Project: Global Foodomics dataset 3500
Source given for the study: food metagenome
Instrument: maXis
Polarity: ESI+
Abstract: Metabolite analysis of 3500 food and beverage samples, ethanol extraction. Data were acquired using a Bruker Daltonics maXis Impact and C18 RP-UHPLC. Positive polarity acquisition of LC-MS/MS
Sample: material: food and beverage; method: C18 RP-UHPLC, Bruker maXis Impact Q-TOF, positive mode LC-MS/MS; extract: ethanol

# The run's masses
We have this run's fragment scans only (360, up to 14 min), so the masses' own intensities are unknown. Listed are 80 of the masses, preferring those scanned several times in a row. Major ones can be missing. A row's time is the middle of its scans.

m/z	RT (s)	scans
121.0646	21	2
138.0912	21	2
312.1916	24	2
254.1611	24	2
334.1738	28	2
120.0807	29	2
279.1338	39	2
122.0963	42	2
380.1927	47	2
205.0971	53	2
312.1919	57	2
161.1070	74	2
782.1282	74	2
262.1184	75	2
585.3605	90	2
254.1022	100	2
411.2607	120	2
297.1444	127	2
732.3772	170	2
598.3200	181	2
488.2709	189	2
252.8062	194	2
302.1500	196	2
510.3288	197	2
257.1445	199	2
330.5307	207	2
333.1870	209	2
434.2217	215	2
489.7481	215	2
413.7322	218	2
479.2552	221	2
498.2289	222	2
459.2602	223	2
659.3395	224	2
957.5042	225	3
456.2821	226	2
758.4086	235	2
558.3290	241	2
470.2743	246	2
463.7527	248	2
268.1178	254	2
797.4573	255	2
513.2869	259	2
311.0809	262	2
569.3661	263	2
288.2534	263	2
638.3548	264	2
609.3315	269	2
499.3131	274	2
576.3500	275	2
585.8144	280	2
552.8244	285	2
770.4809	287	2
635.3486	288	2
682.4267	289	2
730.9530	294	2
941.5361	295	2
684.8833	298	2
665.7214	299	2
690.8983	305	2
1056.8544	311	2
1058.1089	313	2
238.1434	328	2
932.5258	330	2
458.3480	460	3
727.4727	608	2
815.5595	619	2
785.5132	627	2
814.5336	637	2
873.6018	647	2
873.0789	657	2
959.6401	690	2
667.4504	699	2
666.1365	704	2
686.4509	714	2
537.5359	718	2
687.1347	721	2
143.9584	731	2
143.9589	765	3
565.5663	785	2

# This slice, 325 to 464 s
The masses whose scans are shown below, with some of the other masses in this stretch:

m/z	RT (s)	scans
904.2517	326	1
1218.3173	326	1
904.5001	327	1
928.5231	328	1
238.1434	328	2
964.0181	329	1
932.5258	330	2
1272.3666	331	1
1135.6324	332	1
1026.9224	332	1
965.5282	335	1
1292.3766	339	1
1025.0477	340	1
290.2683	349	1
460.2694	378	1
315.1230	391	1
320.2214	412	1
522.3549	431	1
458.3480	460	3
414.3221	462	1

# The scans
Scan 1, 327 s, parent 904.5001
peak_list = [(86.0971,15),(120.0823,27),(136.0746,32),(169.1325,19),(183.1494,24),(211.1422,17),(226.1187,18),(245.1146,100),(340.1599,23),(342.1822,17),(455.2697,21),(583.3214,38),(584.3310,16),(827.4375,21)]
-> No formula scored well. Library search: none.

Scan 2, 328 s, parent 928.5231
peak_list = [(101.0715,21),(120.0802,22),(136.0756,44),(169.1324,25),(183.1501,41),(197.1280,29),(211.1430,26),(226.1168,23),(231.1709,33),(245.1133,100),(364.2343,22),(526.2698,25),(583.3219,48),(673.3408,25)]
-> Small ions: 136.0756 C8H10NO+, 120.0802 C8H10N+, 101.0715 C4H9N2O+. Often a marker: 136.0756 (tyrosine immonium), 120.0802 (phenylalanine immonium); isomers are possible. No formula scored well. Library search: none.

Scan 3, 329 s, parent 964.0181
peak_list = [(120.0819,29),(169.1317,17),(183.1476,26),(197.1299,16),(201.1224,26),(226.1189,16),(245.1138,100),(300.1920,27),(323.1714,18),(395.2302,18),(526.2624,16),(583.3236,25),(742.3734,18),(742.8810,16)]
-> No formula scored well. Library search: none.

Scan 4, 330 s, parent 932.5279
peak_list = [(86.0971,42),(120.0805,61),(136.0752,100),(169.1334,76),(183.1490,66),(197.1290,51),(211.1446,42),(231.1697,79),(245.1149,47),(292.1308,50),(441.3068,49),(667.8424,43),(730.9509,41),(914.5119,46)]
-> Small ions: 169.1334 C9H17N2O+, 120.0805 C8H10N+. Often a marker: 120.0805 (phenylalanine immonium); isomers are possible. No formula scored well. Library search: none.

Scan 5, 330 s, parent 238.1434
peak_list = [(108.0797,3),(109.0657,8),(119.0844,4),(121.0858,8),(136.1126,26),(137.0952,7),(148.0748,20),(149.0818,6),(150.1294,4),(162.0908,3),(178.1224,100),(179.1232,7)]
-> Ion C13H20NO3+, likely [M+H]+ of C13H19NO3; structure open. This scan alone may not settle the call. Estimated probability 0.83.
Assigned peaks:
- 178.1224 = C11H16NO+ (loss of C2H4O2)
- 148.0748 = C9H10NO+ (loss of C4H10O2)
- 137.0952 = C9H13O+
- 136.1126 = C9H14N+
- 121.0858 = C5H13O3+
- 109.0657 = C7H9O+

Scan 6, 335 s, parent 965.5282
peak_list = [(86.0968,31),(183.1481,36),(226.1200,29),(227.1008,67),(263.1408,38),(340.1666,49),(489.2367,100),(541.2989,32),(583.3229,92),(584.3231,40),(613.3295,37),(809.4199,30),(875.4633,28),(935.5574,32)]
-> Small ions: 86.0968 C5H12N+. Often a marker: 86.0968 (leucine or isoleucine immonium); isomers are possible. No formula scored well. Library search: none.

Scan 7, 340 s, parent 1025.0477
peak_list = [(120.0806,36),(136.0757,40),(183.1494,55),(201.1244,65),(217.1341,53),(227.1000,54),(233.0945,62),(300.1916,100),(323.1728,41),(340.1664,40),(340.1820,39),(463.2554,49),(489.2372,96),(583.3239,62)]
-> Small ions: 136.0757 C8H10NO+, 120.0806 C8H10N+. Often a marker: 136.0757 (tyrosine immonium), 120.0806 (phenylalanine immonium); isomers are possible. No formula scored well. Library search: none.

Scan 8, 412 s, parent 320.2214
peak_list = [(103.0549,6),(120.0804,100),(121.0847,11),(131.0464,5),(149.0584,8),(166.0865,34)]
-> Putatively Phe-C10:0 (C19H29NO3, [M+H]+): C(Cc1ccccc1)(NC(=O)CCCCCCCCC)C(=O)O.
Assigned peaks:
- 166.0865 = C9H12NO2+
- 120.0804 = C8H10N+ phenylalanine immonium
- 103.0549 = C8H7+

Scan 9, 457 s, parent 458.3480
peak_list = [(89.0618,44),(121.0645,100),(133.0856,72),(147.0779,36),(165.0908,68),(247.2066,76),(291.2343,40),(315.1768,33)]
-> Tentatively CCCCCCCCCc1ccc(OCCOCCOCCOCCOCCO)cc1 (C25H44O6, [M+NH4]+). Estimated probability 0.57. Class: Phenol ethers.
Structure candidates for C25H44O6 [M+NH4]+, most likely first:
- CCCCCCCCCc1ccc(OCCOCCOCCOCCOCCO)cc1, p=0.57
- none of these, p=0.43
Assigned peaks:
- 247.2066 = C17H27O+
- 165.0908 = C10H13O2+
- 121.0645 = C8H9O+

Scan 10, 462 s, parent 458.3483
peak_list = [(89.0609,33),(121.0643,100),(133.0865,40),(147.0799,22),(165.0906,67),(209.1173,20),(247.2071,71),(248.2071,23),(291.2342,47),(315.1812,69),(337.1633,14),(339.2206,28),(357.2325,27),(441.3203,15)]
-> Ion C25H48NO6+, likely [M+NH4]+ of C25H44O6; structure open. This scan alone may not settle the call. Estimated probability 0.75.
Structure candidates for C25H44O6 [M+NH4]+, most likely first:
- CCCCCCC(C)(C)c1ccc(OCCOCCOCCOCCOCCO)cc1, p=0.20
- CCCCCCCCCc1ccc(OCCOCCOCCOCCOCCO)cc1, p=0.10
- none of these, p=0.70
Assigned peaks:
- 441.3203 = C25H45O6+ (loss of NH3)
- 315.1812 = C16H27O6+
- 209.1173 = C12H17O3+
- 165.0906 = C10H13O2+
- 147.0799 = C10H11O+
- 121.0643 = C8H9O+

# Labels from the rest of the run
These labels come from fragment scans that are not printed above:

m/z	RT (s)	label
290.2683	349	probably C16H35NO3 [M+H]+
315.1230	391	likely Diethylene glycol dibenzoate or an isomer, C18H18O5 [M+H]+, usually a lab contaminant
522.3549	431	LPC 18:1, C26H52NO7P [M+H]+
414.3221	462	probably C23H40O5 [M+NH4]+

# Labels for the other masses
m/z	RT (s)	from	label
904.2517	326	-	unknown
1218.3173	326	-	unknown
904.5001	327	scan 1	unknown
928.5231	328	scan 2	unknown
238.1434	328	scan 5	probably C13H19NO3 [M+H]+
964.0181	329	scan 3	unknown
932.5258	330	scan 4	unknown
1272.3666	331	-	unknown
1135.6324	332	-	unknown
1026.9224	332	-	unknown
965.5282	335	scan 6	unknown
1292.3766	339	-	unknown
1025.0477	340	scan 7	unknown
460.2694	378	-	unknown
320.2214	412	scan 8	putatively Phe-C10:0, C19H29NO3 [M+H]+
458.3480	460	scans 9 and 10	tentatively CCCCCCCCCc1ccc(OCCOCCOCCOCCOCCO)cc1, C25H44O6 [M+NH4]+, usually a lab contaminant